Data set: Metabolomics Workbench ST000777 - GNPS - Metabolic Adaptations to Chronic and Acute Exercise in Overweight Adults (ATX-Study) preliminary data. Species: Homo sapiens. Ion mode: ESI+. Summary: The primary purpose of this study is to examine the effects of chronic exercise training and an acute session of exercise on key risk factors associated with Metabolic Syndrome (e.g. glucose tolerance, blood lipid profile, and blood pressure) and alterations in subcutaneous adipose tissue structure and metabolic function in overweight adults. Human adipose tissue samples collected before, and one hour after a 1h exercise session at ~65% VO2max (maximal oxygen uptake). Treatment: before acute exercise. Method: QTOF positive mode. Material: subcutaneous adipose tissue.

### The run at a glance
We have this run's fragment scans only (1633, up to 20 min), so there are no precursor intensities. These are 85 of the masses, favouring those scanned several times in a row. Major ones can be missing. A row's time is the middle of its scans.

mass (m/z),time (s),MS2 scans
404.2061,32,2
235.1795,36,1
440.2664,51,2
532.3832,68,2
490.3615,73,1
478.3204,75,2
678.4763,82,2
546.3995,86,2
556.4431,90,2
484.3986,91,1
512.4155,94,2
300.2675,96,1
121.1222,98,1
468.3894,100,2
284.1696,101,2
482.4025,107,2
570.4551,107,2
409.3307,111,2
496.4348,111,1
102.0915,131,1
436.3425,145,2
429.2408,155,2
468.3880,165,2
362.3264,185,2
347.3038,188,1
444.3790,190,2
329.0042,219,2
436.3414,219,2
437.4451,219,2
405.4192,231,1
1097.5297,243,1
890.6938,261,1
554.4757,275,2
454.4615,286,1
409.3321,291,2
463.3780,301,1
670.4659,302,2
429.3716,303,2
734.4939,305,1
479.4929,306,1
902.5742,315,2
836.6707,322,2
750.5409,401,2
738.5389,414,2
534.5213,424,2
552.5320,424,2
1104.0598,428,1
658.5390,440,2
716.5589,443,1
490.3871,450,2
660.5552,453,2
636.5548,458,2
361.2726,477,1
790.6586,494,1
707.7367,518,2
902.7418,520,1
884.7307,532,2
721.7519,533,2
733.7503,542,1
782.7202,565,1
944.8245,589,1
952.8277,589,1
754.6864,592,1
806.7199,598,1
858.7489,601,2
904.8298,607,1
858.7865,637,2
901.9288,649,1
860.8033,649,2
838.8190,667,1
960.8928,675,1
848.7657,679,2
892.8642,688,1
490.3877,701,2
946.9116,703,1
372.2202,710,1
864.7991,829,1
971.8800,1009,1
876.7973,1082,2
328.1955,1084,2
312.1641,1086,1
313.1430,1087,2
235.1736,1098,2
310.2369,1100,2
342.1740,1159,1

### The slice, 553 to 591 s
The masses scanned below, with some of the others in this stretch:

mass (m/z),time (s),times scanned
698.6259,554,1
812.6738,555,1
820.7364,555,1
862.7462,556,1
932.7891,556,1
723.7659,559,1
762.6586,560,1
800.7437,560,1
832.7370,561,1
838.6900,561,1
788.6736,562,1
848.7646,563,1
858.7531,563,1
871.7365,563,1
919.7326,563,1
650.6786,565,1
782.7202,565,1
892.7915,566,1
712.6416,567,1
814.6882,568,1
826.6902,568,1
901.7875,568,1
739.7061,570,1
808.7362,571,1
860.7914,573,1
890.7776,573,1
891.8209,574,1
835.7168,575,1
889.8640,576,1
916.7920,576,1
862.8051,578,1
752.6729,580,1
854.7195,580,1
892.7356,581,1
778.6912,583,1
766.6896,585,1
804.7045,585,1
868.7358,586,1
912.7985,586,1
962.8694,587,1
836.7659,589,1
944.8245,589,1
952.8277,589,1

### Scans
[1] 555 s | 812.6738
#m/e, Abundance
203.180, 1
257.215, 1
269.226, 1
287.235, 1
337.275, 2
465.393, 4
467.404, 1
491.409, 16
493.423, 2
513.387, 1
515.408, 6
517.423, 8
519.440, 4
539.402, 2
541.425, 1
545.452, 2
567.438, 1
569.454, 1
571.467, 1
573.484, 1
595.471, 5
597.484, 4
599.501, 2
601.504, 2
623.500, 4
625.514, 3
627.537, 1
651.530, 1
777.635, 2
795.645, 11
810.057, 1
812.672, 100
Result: Lipid: TG 48:6 (C51H86O6, [M+NH4]+).
Fragment ions: m/z 812.672 C51H90NO6+ (precursor); m/z 777.635 C51H85O5+ (loss of H2O + NH3); m/z 627.537 C41H71O4+ (loss of C10H19NO2); m/z 623.500 C41H67O4+ (loss of C10H23NO2); m/z 599.501 C39H67O4+; m/z 595.471 C39H63O4+; m/z 569.454 C37H61O4+; m/z 567.438 C37H59O4+; m/z 541.425 C35H57O4+; m/z 519.440 C33H59O4+; m/z 517.423 C33H57O4+; m/z 515.408 C33H55O4+; m/z 493.423 C31H57O4+; m/z 491.409 C31H55O4+; m/z 465.393 C29H53O4+; m/z 337.275 C21H37O3+; m/z 269.226 C20H29+; m/z 203.180 C15H23+

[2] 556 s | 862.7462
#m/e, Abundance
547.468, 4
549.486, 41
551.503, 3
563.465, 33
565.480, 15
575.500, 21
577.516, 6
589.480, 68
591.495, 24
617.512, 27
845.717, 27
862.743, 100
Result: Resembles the [M+NH4]+ spectrum of TG 50:4 (m/z 844.7389); the precursor differs by +H2O. 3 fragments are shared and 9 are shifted. Ion formula C53H100NO7+. The formula is firmer than the structure.
Fragment ions: m/z 862.743 C53H100NO7+ (precursor); m/z 591.495 C37H67O5+; m/z 589.480 C37H65O5+; m/z 577.516 C37H69O4+; m/z 575.500 C37H67O4+; m/z 565.480 C35H65O5+; m/z 549.486 C35H65O4+

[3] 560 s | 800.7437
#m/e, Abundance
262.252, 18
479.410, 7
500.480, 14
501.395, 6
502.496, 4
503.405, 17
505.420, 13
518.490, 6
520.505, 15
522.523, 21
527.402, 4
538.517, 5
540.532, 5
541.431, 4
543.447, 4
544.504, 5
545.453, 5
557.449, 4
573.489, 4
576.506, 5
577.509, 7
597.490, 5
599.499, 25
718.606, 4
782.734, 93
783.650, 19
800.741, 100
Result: Ion formula probably C52H98NO4+. This scan alone may not settle the call.
Chance of each structure for C52H97NO4 [M+H]+: CCCCCC=CCC=CCCCCCCCC(=O)OCC(NC(=O)CCCCCCCCCCCCCCC)C(O)C=CCCCCCCCCCCCCC (in silico) (11%); none of these (89%)
Fragment ions: m/z 800.741 C52H98NO4+ (precursor); m/z 782.734 C52H96NO3+ (loss of H2O); m/z 573.489 C37H65O4+; m/z 545.453 C35H61O4+; m/z 540.532 C34H70NO3+; m/z 538.517 C34H68NO3+; m/z 522.523 C34H68NO2+; m/z 518.490 C34H64NO2+; m/z 502.496 C34H64NO+; m/z 479.410 C30H55O4+; m/z 262.252 C18H32N+

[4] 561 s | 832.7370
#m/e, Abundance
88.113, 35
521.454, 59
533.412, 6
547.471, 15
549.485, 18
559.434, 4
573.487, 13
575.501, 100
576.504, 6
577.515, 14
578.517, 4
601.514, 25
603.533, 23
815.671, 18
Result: The ion is C52H98NO6+.
Fragment ions: m/z 603.533 C39H71O4+; m/z 575.501 C37H67O4+; m/z 573.487 C37H65O4+; m/z 549.485 C35H65O4+; m/z 547.471 C35H63O4+; m/z 521.454 C33H61O4+

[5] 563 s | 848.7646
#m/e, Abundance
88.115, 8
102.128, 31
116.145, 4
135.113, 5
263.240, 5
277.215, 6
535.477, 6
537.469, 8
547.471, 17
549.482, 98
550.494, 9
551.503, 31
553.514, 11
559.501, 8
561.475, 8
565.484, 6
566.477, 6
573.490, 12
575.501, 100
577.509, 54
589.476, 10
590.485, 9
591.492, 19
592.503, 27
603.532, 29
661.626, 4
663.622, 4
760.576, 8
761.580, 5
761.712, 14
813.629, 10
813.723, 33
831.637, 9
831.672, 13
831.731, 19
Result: The ion is C53H102NO6+. Likely class: Glycerolipids.
Fragment ions: m/z 603.532 C39H71O4+; m/z 592.503 C37H68O5+•; m/z 577.509 C36H67NO4+•; m/z 575.501 C37H67O4+; m/z 566.477 C34H64NO5+; m/z 565.484 C35H65O5+; m/z 551.503 C35H67O4+; m/z 547.471 C35H63O4+; m/z 277.215 C18H29O2+

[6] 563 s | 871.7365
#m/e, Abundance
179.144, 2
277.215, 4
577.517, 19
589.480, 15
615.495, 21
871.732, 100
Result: Ion formula probably C55H99O7+.
Fragment ions: m/z 871.732 C55H99O7+ (precursor); m/z 615.495 C39H67O5+; m/z 589.480 C37H65O5+; m/z 577.517 C37H69O4+; m/z 277.215 C18H29O2+; m/z 179.144 C12H19O+

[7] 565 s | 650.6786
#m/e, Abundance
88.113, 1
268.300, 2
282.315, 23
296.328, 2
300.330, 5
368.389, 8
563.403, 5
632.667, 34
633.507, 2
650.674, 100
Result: Candidate ion formulas, none certain: C43H88NO2+ 0.95. Top candidate: [M+H]+ of C43H87NO2. Under C43H88NO2+: assigned ions: 632.667 C43H86NO+, 368.389 C24H50NO+, 282.315 C19H40N+, 268.300 C18H38N+. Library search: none.

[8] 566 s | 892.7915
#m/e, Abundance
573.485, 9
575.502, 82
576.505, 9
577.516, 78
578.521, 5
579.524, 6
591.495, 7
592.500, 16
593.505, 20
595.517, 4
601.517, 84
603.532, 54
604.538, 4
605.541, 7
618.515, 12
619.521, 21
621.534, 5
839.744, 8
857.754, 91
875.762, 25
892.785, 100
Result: Formula only (level 4): ion C55H106NO7+; adduct uncertain.
Fragment ions: m/z 857.754 C55H101O6+ (loss of H2O + NH3); m/z 839.744 C55H99O5+ (loss of 2 H2O + NH3); m/z 603.532 C39H71O4+; m/z 593.505 C36H67NO5+•; m/z 591.495 C37H67O5+; m/z 577.516 C37H69O4+; m/z 575.502 C37H67O4+

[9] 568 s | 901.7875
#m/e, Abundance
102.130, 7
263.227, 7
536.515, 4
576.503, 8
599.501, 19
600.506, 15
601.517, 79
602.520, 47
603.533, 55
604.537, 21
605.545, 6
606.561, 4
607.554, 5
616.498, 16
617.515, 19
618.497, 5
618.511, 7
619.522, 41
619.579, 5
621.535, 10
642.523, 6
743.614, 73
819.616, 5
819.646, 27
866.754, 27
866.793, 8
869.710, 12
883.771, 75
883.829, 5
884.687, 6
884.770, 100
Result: Ion formula probably C56H105N2O6+. Another ion of the same compound would help confirm this.
Fragment ions: m/z 884.770 C56H102NO6+ (loss of NH3); m/z 866.754 C56H100NO5+ (loss of H2O + NH3); m/z 743.614 C47H83O6+ (loss of C9H22N2); m/z 621.535 C38H71NO5+•; m/z 619.579 C39H75N2O3+; m/z 618.511 C38H68NO5+; m/z 617.515 C39H69O5+; m/z 605.545 C34H73N2O6+

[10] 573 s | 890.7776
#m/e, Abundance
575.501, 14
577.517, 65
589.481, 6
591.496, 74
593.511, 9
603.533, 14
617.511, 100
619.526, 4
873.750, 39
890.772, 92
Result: TG 52:3;O, C55H100O7, [M+NH4]+ (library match).
Fragment ions: m/z 890.772 C55H104NO7+ (precursor); m/z 617.511 C39H69O5+; m/z 603.533 C39H71O4+; m/z 593.511 C37H69O5+; m/z 591.496 C37H67O5+; m/z 589.481 C37H65O5+; m/z 577.517 C37H69O4+; m/z 575.501 C37H67O4+

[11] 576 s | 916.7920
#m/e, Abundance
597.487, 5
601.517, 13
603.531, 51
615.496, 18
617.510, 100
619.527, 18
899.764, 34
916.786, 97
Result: C57H102O7, [M+NH4]+: TG 54:4;O or an isomer (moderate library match).
Fragment ions: m/z 916.786 C57H106NO7+ (precursor); m/z 899.764 C57H103O7+ (loss of NH3); m/z 617.510 C39H69O5+; m/z 603.531 C39H71O4+; m/z 601.517 C39H69O4+

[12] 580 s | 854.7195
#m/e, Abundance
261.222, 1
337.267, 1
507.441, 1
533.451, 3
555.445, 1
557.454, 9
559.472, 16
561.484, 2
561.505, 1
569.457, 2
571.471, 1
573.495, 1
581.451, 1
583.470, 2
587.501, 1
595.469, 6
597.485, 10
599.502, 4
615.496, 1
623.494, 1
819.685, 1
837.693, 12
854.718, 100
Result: Level 3: TG 51:6 | C54H92O6 | [M+NH4]+.
Fragment ions: m/z 854.718 C54H96NO6+ (precursor); m/z 837.693 C54H93O6+ (loss of NH3); m/z 819.685 C54H91O5+ (loss of H2O + NH3); m/z 615.496 C39H67O5+; m/z 599.502 C39H67O4+; m/z 597.485 C39H65O4+; m/z 595.469 C39H63O4+; m/z 587.501 C38H67O4+; m/z 583.470 C38H63O4+; m/z 571.471 C37H63O4+; m/z 569.457 C37H61O4+; m/z 561.505 C40H65O+; m/z 561.484 C36H65O4+; m/z 559.472 C36H63O4+; m/z 557.454 C36H61O4+; m/z 507.441 C32H59O4+; m/z 261.222 C18H29O+

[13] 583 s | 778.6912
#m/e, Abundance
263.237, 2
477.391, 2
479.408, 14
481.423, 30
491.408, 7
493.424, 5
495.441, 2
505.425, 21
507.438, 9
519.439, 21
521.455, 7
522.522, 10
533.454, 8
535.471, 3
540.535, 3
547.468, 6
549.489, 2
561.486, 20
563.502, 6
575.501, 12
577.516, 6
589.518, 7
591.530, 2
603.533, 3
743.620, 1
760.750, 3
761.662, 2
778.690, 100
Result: The ion is C48H92NO6+.
Fragment ions: m/z 778.690 C48H92NO6+ (precursor); m/z 761.662 C48H89O6+ (loss of NH3); m/z 603.533 C39H71O4+ (loss of C9H21NO2); m/z 589.518 C38H69O4+ (loss of C10H23NO2); m/z 577.516 C37H69O4+; m/z 575.501 C37H67O4+; m/z 563.502 C36H67O4+; m/z 561.486 C36H65O4+; m/z 549.489 C35H65O4+; m/z 540.535 C34H70NO3+; m/z 535.471 C34H63O4+; m/z 533.454 C34H61O4+; m/z 522.522 C34H68NO2+; m/z 521.455 C33H61O4+; m/z 519.439 C33H59O4+; m/z 507.438 C32H59O4+; m/z 505.425 C32H57O4+; m/z 495.441 C31H59O4+; m/z 493.424 C31H57O4+; m/z 491.408 C31H55O4+; m/z 481.423 C30H57O4+; m/z 479.408 C30H55O4+; m/z 263.237 C18H31O+

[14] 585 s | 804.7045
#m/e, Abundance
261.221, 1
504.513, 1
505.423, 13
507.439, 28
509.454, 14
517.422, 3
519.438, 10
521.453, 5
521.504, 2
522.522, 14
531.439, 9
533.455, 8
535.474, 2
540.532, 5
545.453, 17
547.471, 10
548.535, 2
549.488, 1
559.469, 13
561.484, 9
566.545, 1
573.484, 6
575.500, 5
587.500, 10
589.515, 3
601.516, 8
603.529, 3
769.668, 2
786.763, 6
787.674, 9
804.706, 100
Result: The ion is C50H94NO6+.
Fragment ions: m/z 804.706 C50H94NO6+ (precursor); m/z 769.668 C50H89O5+ (loss of H2O + NH3); m/z 601.516 C39H69O4+; m/z 587.500 C38H67O4+; m/z 575.500 C37H67O4+; m/z 573.484 C37H65O4+; m/z 549.488 C35H65O4+; m/z 547.471 C35H63O4+; m/z 545.453 C35H61O4+; m/z 540.532 C34H70NO3+; m/z 535.474 C34H63O4+; m/z 533.455 C34H61O4+; m/z 531.439 C34H59O4+; m/z 522.522 C34H68NO2+; m/z 519.438 C33H59O4+; m/z 517.422 C33H57O4+; m/z 509.454 C32H61O4+; m/z 507.439 C32H59O4+; m/z 505.423 C32H57O4+; m/z 504.513 C34H66NO+; m/z 261.221 C18H29O+

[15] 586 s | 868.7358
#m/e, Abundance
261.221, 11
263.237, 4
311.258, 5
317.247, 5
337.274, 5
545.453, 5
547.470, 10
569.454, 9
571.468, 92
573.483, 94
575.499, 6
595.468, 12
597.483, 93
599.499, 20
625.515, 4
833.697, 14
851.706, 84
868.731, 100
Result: [M+NH4]+ of TG 52:6, C55H94O6 (rule-based lipid annotation).
Fragment ions: m/z 868.731 C55H98NO6+ (precursor); m/z 833.697 C55H93O5+ (loss of H2O + NH3); m/z 569.454 C37H61O4+; m/z 547.470 C35H63O4+; m/z 337.274 C21H37O3+; m/z 317.247 C21H33O2+; m/z 311.258 C19H35O3+; m/z 263.237 C18H31O+; m/z 261.221 C18H29O+

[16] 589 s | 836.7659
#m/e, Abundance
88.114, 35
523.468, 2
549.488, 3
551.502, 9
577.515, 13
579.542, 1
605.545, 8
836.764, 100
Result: Formula only (level 4): ion C52H102NO6+; adduct uncertain.
Fragment ions: m/z 836.764 C52H102NO6+ (precursor); m/z 551.502 C35H67O4+; m/z 549.488 C35H65O4+

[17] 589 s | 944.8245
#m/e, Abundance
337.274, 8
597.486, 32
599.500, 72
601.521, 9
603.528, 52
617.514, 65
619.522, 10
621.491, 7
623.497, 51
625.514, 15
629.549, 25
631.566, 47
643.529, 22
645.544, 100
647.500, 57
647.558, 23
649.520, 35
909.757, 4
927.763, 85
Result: Ion C59H110NO7+, likely [M+NH4]+ of C59H106O7; structure open. Likely class: Glycerolipids.
Fragment ions: m/z 647.558 C41H75O5+; m/z 645.544 C41H73O5+; m/z 643.529 C41H71O5+; m/z 631.566 C41H75O4+; m/z 629.549 C41H73O4+; m/z 617.514 C39H69O5+; m/z 601.521 C39H69O4+; m/z 599.500 C39H67O4+; m/z 337.274 C21H37O3+

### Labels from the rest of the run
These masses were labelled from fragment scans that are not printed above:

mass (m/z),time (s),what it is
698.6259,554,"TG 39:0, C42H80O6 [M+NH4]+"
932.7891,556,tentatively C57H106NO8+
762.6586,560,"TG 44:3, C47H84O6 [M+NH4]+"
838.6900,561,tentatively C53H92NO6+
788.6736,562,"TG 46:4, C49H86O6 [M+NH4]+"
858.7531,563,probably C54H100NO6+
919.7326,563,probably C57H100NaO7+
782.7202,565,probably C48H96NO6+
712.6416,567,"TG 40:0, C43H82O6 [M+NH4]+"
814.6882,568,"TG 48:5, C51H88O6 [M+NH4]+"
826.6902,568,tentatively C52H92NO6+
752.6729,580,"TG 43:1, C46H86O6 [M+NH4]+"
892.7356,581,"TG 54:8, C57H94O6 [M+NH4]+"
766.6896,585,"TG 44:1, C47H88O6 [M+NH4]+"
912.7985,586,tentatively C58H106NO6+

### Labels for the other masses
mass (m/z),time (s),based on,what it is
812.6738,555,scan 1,"TG 48:6, C51H86O6 [M+NH4]+"
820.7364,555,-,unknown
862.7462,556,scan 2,C53H100NO7+
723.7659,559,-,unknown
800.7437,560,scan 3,tentatively C52H98NO4+
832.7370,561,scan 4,C52H98NO6+
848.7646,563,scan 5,C53H102NO6+
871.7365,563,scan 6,tentatively C55H99O7+
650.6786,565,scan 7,unknown
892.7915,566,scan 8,C55H106NO7+
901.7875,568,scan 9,tentatively C56H105N2O6+
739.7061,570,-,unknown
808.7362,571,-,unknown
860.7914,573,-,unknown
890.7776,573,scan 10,"putatively TG 52:3;O, C55H100O7 [M+NH4]+"
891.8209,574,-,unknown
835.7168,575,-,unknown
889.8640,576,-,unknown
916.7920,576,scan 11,"tentatively TG 54:4;O or an isomer, C57H102O7 [M+NH4]+"
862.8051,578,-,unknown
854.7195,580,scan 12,"TG 51:6, C54H92O6 [M+NH4]+"
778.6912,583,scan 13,C48H92NO6+
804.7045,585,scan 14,C50H94NO6+
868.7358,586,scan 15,"TG 52:6, C55H94O6 [M+NH4]+"
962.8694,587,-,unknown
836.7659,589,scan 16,C52H102NO6+
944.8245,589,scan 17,probably C59H106O7 [M+NH4]+
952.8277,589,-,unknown